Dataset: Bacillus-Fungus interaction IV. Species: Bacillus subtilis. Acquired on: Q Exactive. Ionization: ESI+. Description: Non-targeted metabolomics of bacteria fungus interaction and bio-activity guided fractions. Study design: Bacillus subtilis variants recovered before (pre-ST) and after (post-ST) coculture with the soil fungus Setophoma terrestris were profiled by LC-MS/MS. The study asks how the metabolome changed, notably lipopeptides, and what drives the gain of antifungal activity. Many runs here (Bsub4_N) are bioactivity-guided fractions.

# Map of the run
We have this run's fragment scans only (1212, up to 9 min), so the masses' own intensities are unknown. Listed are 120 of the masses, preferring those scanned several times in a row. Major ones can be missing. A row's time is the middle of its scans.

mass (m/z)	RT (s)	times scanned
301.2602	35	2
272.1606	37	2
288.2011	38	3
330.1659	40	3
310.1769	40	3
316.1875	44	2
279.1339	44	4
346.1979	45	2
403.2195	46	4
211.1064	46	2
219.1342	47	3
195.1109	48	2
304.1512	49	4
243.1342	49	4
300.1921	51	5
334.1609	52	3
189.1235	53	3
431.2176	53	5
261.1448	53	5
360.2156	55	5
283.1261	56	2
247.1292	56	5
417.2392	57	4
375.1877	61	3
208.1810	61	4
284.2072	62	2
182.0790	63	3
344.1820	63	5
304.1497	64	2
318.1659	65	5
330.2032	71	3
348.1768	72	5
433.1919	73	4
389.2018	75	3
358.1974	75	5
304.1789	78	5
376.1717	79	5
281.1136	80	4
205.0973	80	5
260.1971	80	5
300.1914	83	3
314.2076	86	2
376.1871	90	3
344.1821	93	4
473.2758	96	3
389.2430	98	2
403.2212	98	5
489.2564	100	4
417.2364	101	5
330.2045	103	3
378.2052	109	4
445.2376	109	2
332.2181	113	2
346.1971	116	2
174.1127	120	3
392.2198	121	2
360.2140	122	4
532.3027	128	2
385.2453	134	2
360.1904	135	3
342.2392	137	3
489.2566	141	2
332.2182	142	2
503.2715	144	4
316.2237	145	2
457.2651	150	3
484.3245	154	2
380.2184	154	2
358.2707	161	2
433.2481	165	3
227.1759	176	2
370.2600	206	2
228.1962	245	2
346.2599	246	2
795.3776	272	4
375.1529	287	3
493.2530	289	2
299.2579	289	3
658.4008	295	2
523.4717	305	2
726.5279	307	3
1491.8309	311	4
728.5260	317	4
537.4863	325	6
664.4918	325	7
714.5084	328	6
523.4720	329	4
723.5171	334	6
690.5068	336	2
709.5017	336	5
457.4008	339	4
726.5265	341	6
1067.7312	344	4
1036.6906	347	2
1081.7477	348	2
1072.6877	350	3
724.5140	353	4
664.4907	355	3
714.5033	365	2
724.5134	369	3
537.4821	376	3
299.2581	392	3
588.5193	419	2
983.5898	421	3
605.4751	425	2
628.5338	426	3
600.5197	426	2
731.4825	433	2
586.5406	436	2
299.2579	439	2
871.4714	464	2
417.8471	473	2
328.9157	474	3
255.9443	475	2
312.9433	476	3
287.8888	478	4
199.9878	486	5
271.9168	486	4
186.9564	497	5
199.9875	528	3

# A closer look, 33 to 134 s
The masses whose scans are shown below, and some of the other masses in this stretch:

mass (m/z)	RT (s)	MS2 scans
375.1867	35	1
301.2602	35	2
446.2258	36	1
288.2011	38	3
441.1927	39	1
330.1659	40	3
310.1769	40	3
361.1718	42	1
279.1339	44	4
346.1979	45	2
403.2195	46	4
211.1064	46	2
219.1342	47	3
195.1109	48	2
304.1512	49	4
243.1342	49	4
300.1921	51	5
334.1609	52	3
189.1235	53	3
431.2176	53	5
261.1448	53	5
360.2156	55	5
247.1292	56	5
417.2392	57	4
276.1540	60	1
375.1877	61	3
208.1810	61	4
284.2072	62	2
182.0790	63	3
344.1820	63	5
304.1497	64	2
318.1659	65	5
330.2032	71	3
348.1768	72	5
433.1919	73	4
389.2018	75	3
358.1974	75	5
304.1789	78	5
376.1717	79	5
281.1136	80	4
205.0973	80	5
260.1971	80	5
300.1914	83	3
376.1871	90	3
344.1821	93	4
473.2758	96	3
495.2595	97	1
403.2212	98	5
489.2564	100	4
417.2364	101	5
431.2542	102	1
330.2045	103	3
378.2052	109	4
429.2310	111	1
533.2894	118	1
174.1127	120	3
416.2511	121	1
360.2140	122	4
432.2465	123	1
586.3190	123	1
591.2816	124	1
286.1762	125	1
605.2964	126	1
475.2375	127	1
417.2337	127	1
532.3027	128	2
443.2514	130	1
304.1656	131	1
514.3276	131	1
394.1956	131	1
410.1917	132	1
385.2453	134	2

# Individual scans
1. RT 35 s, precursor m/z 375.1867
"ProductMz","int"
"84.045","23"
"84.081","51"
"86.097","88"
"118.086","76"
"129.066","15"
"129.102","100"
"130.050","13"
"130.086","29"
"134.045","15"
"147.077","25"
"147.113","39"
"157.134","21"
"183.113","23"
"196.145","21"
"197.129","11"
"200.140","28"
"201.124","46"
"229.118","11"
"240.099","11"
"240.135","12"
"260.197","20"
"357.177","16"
C15H27N4O7+; most likely C15H26N4O7 as [M+H]+. No structure assigned. Estimated probability 0.91.
Peaks:
84.045 C4H6NO+
84.081 C5H10N+
86.097 C5H12N+
118.086 C5H12NO2+
129.066 C5H9N2O2+
129.102 C6H13N2O+
130.050 C5H8NO3+
130.086 C6H12NO2+
134.045 C4H8NO4+
147.077 C5H11N2O3+
147.113 C6H15N2O2+
157.134 C8H17N2O+
183.113 C9H15N2O2+
196.145 C10H18N3O+
197.129 C10H17N2O2+
200.140 C9H18N3O2+
201.124 C9H17N2O3+
229.118 C10H17N2O4+
240.099 C10H14N3O4+
240.135 C11H18N3O3+
260.197 C12H26N3O3+
357.177 C15H25N4O6+ loss of H2O

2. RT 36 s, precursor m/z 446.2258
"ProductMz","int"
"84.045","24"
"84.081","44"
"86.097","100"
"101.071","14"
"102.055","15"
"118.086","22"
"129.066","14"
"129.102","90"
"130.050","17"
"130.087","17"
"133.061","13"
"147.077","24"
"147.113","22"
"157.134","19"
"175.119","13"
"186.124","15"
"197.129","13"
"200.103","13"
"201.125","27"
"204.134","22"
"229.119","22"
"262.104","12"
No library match. Formula: undetermined. Fragments with one fitting formula: 157.134 C8H17N2O+, 147.113 C6H15N2O2+, 147.077 C5H11N2O3+, 130.087 C6H12NO2+, 130.050 C5H8NO3+, 129.102 C6H13N2O+, 129.066 C5H9N2O2+, 118.086 C5H12NO2+, 102.055 C4H8NO2+, 101.071 C4H9N2O+, 86.097 C5H12N+, 84.081 C5H10N+, 84.045 C4H6NO+.

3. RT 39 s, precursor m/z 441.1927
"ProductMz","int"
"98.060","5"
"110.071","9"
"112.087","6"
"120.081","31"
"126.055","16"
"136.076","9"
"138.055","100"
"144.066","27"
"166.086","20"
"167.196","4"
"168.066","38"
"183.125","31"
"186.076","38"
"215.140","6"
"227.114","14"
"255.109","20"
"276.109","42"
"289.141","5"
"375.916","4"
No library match. Formula: undetermined. Fragments with one fitting formula: 168.066 C8H10NO3+, 144.066 C6H10NO3+, 138.055 C7H8NO2+, 136.076 C8H10NO+, 126.055 C6H8NO2+, 120.081 C8H10N+, 112.087 C5H10N3+, 110.071 C5H8N3+, 98.060 C5H8NO+.

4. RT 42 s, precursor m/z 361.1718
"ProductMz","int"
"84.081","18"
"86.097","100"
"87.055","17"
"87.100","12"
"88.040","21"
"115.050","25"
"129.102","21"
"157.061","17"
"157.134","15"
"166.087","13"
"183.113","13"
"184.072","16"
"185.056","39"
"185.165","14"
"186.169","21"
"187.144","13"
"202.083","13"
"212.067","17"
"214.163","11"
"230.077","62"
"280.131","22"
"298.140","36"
C14H25N4O7+; most likely C14H24N4O7 as [M+H]+. No structure assigned. Estimated probability 0.99.
Peaks:
84.081 C5H10N+
86.097 C5H12N+
87.055 C3H7N2O+
88.040 C3H6NO2+
115.050 C4H7N2O2+
129.102 C6H13N2O+
157.061 C6H9N2O3+
157.134 C8H17N2O+
166.087 C9H12NO2+
183.113 C9H15N2O2+
184.072 C7H10N3O3+
185.056 C7H9N2O4+
185.165 C10H21N2O+
187.144 C9H19N2O2+
202.083 C7H12N3O4+
212.067 C8H10N3O4+
230.077 C8H12N3O5+
298.140 C13H20N3O5+ loss of CH5NO2

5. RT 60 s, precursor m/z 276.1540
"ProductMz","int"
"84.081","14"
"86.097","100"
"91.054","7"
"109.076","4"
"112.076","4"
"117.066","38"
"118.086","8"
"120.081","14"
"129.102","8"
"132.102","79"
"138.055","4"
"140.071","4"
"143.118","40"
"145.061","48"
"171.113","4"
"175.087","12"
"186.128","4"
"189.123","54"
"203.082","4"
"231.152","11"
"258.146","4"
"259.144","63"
C11H22N3O5+; most likely C11H21N3O5 as [M+H]+. No structure assigned. Estimated probability 0.96.
Peaks:
84.081 C5H10N+
86.097 C5H12N+
91.054 C7H7+
112.076 C6H10NO+
117.066 C4H9N2O2+
118.086 C5H12NO2+
120.081 C8H10N+
129.102 C6H13N2O+
132.102 C6H14NO2+
138.055 C7H8NO2+
143.118 C7H15N2O+
145.061 C5H9N2O3+
175.087 C10H11N2O+
189.123 C8H17N2O3+ loss of C3H5NO2
Ranked candidates for C11H21N3O5 [M+H]+:
0.28 Ser-Gly-Leu, CC(C)CC(NC(=O)CNC(=O)C(N)CO)C(=O)O
0.09 Ser-Gly-Ile, CCC(C)C(NC(=O)CNC(=O)C(N)CO)C(=O)O
0.63 none of these

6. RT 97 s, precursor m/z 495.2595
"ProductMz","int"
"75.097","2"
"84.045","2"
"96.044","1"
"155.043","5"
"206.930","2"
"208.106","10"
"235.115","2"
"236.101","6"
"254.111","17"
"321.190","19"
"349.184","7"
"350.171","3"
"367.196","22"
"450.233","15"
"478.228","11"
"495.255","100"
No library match. Formula: undetermined. Fragments with one fitting formula: 96.044 C5H6NO+, 84.045 C4H6NO+.

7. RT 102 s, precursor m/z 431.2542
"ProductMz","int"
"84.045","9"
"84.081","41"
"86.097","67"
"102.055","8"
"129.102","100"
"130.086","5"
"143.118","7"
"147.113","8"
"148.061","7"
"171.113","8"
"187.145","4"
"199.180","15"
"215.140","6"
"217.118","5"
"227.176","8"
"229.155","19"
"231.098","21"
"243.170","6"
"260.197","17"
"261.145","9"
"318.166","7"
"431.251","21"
C24H35N2O5+ fits the precursor's mass; [M+H]+ of C24H34N2O5. Structure not assigned.
Peaks:
84.045 C4H6NO+
84.081 C5H10N+
86.097 C5H12N+
102.055 C4H8NO2+
129.102 C6H13N2O+
130.086 C6H12NO2+
143.118 C7H15N2O+
147.113 C6H15N2O2+
148.061 C5H10NO4+
171.113 C8H15N2O2+
187.145 C9H19N2O2+
199.180 C11H23N2O+
215.140 C10H19N2O3+
217.118 C9H17N2O4+
227.176 C12H23N2O2+
229.155 C11H21N2O3+
231.098 C9H15N2O5+
243.170 C12H23N2O3+
261.145 C11H21N2O5+
431.251 C24H35N2O5+ precursor

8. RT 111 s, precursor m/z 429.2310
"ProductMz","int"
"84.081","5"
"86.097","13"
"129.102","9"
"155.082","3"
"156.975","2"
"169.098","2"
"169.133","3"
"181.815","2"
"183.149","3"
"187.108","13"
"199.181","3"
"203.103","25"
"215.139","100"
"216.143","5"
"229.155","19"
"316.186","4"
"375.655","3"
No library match. Formula: undetermined. Fragments with one fitting formula: 129.102 C6H13N2O+, 86.097 C5H12N+.

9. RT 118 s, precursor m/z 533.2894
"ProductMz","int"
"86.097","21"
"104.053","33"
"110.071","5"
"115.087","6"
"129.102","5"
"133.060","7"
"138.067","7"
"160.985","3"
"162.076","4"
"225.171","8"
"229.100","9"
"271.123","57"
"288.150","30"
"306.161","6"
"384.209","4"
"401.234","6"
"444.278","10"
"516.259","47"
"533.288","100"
C21H41N8O6S+; most likely C21H40N8O6S as [M+H]+. No structure assigned. Estimated probability 0.98. Class: Polypeptides.
Peaks:
86.097 C5H12N+
104.053 C4H10NS+
110.071 C5H8N3+
115.087 C5H11N2O+
129.102 C6H13N2O+
133.060 C4H9N2O3+
138.067 C6H8N3O+
162.076 C6H12NO4+
225.171 C11H21N4O+
401.234 C17H33N6O3S+
516.259 C21H38N7O6S+ loss of NH3
533.288 C21H41N8O6S+ precursor

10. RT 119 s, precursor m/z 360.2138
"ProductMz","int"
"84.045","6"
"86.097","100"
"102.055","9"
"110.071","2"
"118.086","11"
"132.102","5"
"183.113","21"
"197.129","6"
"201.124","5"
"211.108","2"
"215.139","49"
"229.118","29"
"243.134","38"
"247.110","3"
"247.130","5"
C16H30N3O6+; most likely C16H29N3O6 as [M+H]+. No structure assigned. Estimated probability 0.98.
Peaks:
84.045 C4H6NO+
86.097 C5H12N+
102.055 C4H8NO2+
118.086 C5H12NO2+
132.102 C6H14NO2+
183.113 C9H15N2O2+
197.129 C10H17N2O2+
201.124 C9H17N2O3+
215.139 C10H19N2O3+
229.118 C10H17N2O4+
243.134 C11H19N2O4+
247.130 C10H19N2O5+
Ranked candidates for C16H29N3O6 [M+H]+:
0.43 Ile-Glu-Val, CCC(C)C(N)C(=O)NC(CCC(=O)O)C(=O)NC(C(=O)O)C(C)C
0.09 Leu-Glu-Val, CC(C)CC(N)C(=O)NC(CCC(=O)O)C(=O)NC(C(=O)O)C(C)C
0.48 none of these

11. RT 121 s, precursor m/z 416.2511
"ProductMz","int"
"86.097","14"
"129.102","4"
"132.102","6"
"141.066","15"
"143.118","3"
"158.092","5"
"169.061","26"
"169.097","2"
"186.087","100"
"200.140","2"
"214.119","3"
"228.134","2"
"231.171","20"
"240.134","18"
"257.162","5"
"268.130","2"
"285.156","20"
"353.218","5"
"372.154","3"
C18H34N5O6+; most likely C18H33N5O6 as [M+H]+. No structure assigned. Estimated probability 1.00.
Peaks:
86.097 C5H12N+
132.102 C6H14NO2+
141.066 C6H9N2O2+
158.092 C6H12N3O2+
169.061 C7H9N2O3+
186.087 C7H12N3O3+
231.171 C11H23N2O3+
240.134 C11H18N3O3+
257.162 C11H21N4O3+
285.156 C12H21N4O4+
353.218 C17H29N4O4+ loss of CH5NO2

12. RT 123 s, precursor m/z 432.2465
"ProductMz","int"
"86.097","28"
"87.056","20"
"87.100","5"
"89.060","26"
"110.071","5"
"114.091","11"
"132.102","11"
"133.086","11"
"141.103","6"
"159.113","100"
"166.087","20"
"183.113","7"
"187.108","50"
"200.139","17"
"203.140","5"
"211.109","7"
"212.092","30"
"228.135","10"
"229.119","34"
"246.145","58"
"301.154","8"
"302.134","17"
Ion formula probably C18H34N5O7+. This spectrum alone may not be enough to confirm it. Estimated probability 0.53.
Peaks:
86.097 C5H12N+
87.056 C3H7N2O+
89.060 C4H9O2+
110.071 C5H8N3+
114.091 C6H12NO+
132.102 C6H14NO2+
133.086 C6H13O3+
141.103 C7H13N2O+
159.113 C7H15N2O2+
166.087 C9H12NO2+
183.113 C9H15N2O2+
187.108 C8H15N2O3+
200.139 C9H18N3O2+
203.140 C9H19N2O3+
228.135 C10H18N3O3+
229.119 C10H17N2O4+
246.145 C10H20N3O4+
302.134 C12H20N3O6+

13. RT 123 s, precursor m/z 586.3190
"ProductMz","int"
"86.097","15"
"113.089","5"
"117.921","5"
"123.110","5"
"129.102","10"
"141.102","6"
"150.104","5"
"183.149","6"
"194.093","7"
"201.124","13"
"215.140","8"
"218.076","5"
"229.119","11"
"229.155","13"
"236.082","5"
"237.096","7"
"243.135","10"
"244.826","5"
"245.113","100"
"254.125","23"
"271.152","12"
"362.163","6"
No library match. Formula: undetermined. Fragments with one fitting formula: 141.102 C7H13N2O+, 129.102 C6H13N2O+, 86.097 C5H12N+.

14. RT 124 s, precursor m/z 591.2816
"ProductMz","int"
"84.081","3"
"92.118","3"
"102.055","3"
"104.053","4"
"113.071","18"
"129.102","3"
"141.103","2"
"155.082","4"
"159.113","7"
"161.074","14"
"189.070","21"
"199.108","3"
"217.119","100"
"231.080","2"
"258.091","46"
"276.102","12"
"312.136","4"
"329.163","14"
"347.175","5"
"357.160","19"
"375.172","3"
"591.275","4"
C24H43N6O9S+; most likely C24H42N6O9S as [M+H]+. No structure assigned. Estimated probability 0.99. Class: Carboxylic acids and derivatives.
Peaks:
113.071 C5H9N2O+
155.082 C7H11N2O2+
159.113 C7H15N2O2+
161.074 C6H13N2OS+
217.119 C9H17N2O4+
329.163 C13H29O7S+
357.160 C15H25N4O4S+
591.275 C24H43N6O9S+ precursor
Ranked candidates for C24H42N6O9S [M+H]+:
0.17 CSCCC(NC(=O)CN)C(=O)NC(CO)C(=O)NC(C(=O)N1CCCC1C(=O)NC(C(=O)O)C(C)O)C(C)C (in silico)
0.83 none of these

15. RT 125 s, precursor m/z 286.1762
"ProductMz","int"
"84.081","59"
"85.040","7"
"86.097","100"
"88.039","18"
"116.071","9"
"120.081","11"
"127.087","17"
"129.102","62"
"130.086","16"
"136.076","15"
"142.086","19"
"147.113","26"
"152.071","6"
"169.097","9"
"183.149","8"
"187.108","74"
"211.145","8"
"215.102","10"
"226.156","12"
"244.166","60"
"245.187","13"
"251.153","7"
C13H24N3O4+; most likely C13H23N3O4 as [M+H]+. No structure assigned. Estimated probability 0.79.
Peaks:
84.081 C5H10N+
85.040 C3H5N2O+
86.097 C5H12N+
88.039 C3H6NO2+
116.071 C5H10NO2+
120.081 C8H10N+
127.087 C6H11N2O+
129.102 C6H13N2O+
130.086 C6H12NO2+
136.076 C8H10NO+
142.086 C7H12NO2+
147.113 C6H15N2O2+
152.071 C8H10NO2+
169.097 C8H13N2O2+
183.149 C10H19N2O+
187.108 C8H15N2O3+ loss of C5H9NO
211.145 C11H19N2O2+ loss of C2H5NO2
215.102 C9H15N2O4+ loss of C4H9N
226.156 C11H20N3O2+ loss of C2H4O2
244.166 C11H22N3O3+ loss of C2H2O

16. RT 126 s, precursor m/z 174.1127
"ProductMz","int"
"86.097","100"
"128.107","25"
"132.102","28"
[M+H]+ of C8H15NO3; a weak lead is N-acetyl-l-leucine, CC(=O)NC(CC(C)C)C(=O)O or something close to it. Estimated probability 0.63.
Peaks:
86.097 C5H12N+ loss of C3H4O3
128.107 C7H14NO+ loss of CH2O2
132.102 C6H14NO2+ loss of C2H2O

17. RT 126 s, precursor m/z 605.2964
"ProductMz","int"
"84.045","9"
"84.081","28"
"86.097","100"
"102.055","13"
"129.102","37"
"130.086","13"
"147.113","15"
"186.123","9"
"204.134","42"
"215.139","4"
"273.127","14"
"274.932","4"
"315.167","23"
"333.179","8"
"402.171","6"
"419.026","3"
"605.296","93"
C25H45N6O9S+; most likely C25H44N6O9S as [M+H]+. No structure assigned. Estimated probability 0.81.
Peaks:
84.045 C4H6NO+
84.081 C5H10N+
86.097 C5H12N+
102.055 C4H8NO2+
129.102 C6H13N2O+
130.086 C6H12NO2+
147.113 C6H15N2O2+
186.123 C8H16N3O2+
204.134 C8H18N3O3+
215.139 C10H19N2O3+
315.167 C13H23N4O5+
605.296 C25H45N6O9S+ precursor

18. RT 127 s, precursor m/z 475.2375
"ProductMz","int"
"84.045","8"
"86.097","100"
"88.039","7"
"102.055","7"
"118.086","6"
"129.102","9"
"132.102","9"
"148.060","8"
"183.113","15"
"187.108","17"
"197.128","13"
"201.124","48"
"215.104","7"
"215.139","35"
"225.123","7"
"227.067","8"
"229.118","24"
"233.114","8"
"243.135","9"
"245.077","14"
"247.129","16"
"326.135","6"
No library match. Formula: undetermined. Fragments with one fitting formula: 132.102 C6H14NO2+, 129.102 C6H13N2O+, 118.086 C5H12NO2+, 102.055 C4H8NO2+, 88.039 C3H6NO2+, 86.097 C5H12N+, 84.045 C4H6NO+.

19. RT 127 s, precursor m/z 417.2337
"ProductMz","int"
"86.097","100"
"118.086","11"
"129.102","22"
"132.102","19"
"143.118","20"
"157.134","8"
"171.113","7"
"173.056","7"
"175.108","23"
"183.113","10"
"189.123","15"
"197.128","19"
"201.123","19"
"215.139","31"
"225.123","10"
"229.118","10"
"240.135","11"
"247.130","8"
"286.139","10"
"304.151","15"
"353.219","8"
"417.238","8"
C18H33N4O7+; most likely C18H32N4O7 as [M+H]+. No structure assigned. Estimated probability 0.74.
Peaks:
86.097 C5H12N+
118.086 C5H12NO2+
129.102 C6H13N2O+
132.102 C6H14NO2+
143.118 C7H15N2O+
157.134 C8H17N2O+
171.113 C8H15N2O2+
173.056 C6H9N2O4+
175.108 C7H15N2O3+
183.113 C9H15N2O2+
189.123 C8H17N2O3+
197.128 C10H17N2O2+
201.123 C9H17N2O3+
215.139 C10H19N2O3+
225.123 C11H17N2O3+
229.118 C10H17N2O4+
240.135 C11H18N3O3+
286.139 C12H20N3O5+
304.151 C12H22N3O6+
353.219 C17H29N4O4+ loss of CH2O2 + H2O
417.238 C18H33N4O7+ precursor

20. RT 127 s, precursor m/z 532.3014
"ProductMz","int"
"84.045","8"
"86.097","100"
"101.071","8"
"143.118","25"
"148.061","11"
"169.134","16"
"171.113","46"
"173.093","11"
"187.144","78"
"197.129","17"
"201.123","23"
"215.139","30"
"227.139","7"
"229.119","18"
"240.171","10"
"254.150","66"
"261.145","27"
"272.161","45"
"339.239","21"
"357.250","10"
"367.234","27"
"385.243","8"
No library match. Formula: undetermined. Fragments with one fitting formula: 173.093 C7H13N2O3+, 171.113 C8H15N2O2+, 169.134 C9H17N2O+, 148.061 C5H10NO4+, 143.118 C7H15N2O+, 101.071 C4H9N2O+, 86.097 C5H12N+, 84.045 C4H6NO+.

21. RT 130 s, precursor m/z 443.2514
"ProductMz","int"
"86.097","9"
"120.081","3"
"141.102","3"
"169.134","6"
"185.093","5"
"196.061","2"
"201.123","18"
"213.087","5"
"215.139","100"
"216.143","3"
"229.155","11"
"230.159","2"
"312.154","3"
C20H35N4O7+; most likely C20H34N4O7 as [M+H]+. No structure assigned. Estimated probability 0.86.
Peaks:
86.097 C5H12N+
169.134 C9H17N2O+
185.093 C8H13N2O3+
201.123 C9H17N2O3+
213.087 C9H13N2O4+
215.139 C10H19N2O3+
229.155 C11H21N2O3+

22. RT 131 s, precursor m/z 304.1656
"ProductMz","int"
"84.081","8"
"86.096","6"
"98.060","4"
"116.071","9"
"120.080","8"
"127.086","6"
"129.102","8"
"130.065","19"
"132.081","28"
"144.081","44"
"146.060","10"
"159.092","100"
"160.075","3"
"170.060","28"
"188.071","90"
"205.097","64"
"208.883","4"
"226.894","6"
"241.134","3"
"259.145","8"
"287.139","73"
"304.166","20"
[M+H]+ of C16H21N3O3; a weak lead is tryptophylvaline, CC(C)C(NC(=O)C(N)Cc1c[nH]c2ccccc12)C(=O)O or something close to it. Estimated probability 0.55.
Peaks:
84.081 C5H10N+
86.096 C5H12N+
116.071 C5H10NO2+
120.080 C8H10N+
127.086 C6H11N2O+
129.102 C6H13N2O+
130.065 C9H8N+
132.081 C9H10N+
144.081 C10H10N+
146.060 C9H8NO+
159.092 C10H11N2+
170.060 C11H8NO+
188.071 C11H10NO2+
205.097 C11H13N2O2+ loss of C5H9NO
259.145 C15H19N2O2+ loss of CH3NO
287.139 C16H19N2O3+ loss of NH3
304.166 C16H22N3O3+ precursor

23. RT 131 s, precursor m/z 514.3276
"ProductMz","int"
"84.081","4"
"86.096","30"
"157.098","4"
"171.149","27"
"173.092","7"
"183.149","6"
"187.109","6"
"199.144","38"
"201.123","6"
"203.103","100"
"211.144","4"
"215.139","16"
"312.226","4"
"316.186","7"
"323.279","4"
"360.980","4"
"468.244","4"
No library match. Tentative formulas, best first: C29H44N3O5+ 0.39. Fragments with one fitting formula: 173.092 C7H13N2O3+, 86.096 C5H12N+.

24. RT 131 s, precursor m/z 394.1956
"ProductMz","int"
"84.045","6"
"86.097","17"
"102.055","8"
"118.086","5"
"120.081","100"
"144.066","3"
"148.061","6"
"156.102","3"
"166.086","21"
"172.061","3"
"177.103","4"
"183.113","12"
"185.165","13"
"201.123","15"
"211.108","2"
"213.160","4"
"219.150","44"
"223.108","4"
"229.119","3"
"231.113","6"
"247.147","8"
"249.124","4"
[M+H]+ of C19H27N3O6; a weak lead is Val-Phe-Glu, CC(C)C(N)C(=O)NC(Cc1ccccc1)C(=O)NC(CCC(=O)O)C(=O)O or something close to it. Estimated probability 0.65.
Peaks:
84.045 C4H6NO+
86.097 C5H12N+
102.055 C4H8NO2+
118.086 C5H12NO2+
120.081 C8H10N+
148.061 C5H10NO4+
166.086 C9H12NO2+
183.113 C9H15N2O2+
185.165 C10H21N2O+
201.123 C9H17N2O3+
213.160 C11H21N2O2+
219.150 C13H19N2O+
223.108 C11H15N2O3+
231.113 C13H15N2O2+

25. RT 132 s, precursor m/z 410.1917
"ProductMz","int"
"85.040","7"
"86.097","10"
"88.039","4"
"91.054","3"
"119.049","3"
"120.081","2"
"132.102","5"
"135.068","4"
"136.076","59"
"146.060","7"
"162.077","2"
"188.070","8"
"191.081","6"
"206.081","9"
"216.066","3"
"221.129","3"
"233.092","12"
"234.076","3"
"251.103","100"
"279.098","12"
C19H28N3O7+; most likely C19H27N3O7 as [M+H]+. No structure assigned. Estimated probability 1.00.
Peaks:
85.040 C3H5N2O+
86.097 C5H12N+
132.102 C6H14NO2+
136.076 C8H10NO+
146.060 C9H8NO+
188.070 C11H10NO2+
191.081 C10H11N2O2+
206.081 C11H12NO3+
233.092 C12H13N2O3+
251.103 C12H15N2O4+
279.098 C13H15N2O5+
Ranked candidates for C19H27N3O7 [M+H]+:
0.27 Asp-Tyr-Leu, CC(C)CC(NC(=O)C(Cc1ccc(O)cc1)NC(=O)C(N)CC(=O)O)C(=O)O
0.17 Asp-Tyr-Ile, CCC(C)C(NC(=O)C(Cc1ccc(O)cc1)NC(=O)C(N)CC(=O)O)C(=O)O
0.56 none of these

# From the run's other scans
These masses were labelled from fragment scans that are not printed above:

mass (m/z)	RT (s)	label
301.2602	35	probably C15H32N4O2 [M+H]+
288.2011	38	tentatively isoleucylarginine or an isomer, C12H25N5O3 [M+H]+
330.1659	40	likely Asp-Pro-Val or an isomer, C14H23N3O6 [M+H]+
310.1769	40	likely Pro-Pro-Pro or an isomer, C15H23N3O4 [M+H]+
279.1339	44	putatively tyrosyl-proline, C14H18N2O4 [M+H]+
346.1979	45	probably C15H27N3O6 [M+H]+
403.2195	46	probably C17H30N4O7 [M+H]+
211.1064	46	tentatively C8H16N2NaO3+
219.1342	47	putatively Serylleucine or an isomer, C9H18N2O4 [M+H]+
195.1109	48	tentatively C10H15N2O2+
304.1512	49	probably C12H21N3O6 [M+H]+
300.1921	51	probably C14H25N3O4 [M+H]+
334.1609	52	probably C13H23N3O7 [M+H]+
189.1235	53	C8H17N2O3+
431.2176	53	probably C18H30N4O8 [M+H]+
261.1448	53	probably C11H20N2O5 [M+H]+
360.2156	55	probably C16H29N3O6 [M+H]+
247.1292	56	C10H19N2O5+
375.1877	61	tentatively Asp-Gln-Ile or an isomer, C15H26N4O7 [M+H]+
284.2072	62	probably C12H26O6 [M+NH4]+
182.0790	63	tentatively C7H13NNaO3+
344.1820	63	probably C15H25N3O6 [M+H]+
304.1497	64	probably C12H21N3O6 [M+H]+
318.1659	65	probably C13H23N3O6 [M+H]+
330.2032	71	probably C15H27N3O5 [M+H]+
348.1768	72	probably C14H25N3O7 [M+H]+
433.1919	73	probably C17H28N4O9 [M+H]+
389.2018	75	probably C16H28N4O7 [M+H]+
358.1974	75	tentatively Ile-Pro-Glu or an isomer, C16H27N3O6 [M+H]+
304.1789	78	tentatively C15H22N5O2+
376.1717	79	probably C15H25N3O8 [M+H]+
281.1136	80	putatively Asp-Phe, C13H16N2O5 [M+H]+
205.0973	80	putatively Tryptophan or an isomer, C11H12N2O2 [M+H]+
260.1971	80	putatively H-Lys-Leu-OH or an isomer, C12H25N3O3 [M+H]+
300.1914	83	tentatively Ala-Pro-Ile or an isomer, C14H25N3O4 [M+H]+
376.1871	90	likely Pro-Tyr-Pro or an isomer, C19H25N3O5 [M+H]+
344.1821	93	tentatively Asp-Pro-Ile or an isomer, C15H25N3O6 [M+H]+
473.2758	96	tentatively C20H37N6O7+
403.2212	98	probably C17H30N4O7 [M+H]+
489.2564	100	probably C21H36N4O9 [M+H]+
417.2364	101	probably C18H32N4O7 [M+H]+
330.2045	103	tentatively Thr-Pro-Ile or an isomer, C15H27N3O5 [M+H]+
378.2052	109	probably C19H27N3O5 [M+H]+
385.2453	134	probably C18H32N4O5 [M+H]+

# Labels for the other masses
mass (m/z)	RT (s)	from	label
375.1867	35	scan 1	probably C15H26N4O7 [M+H]+
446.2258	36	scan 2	unassigned
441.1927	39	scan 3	unassigned
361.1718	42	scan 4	probably C14H24N4O7 [M+H]+
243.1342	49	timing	probably [M+H-H2O]+ of the molecule that gives 261.1448 (C11H20N2O5)
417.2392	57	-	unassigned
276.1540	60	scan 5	probably C11H21N3O5 [M+H]+
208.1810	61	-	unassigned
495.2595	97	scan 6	unassigned
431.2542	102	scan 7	probably C24H34N2O5 [M+H]+
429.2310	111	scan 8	unassigned
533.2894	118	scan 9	probably C21H40N8O6S [M+H]+
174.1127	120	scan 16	tentatively N-acetyl-l-leucine or an isomer, C8H15NO3 [M+H]+
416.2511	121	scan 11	probably C18H33N5O6 [M+H]+
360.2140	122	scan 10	probably C16H29N3O6 [M+H]+
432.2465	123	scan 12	tentatively C18H34N5O7+
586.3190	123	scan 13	unassigned
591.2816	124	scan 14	probably C24H42N6O9S [M+H]+
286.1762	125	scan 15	probably C13H23N3O4 [M+H]+
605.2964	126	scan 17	probably C25H44N6O9S [M+H]+
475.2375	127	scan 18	unassigned
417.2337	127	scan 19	probably C18H32N4O7 [M+H]+
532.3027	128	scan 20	unassigned
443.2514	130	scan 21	probably C20H34N4O7 [M+H]+
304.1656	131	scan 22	tentatively tryptophylvaline or an isomer, C16H21N3O3 [M+H]+
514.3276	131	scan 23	unassigned
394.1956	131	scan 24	tentatively Val-Phe-Glu or an isomer, C19H27N3O6 [M+H]+
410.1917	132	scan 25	probably C19H27N3O7 [M+H]+

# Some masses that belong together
- At 53 s, 2 masses probably come from one molecule, C11H20N2O5: 261.1448 [M+H]+ and 243.1342 [M+H-H2O]+.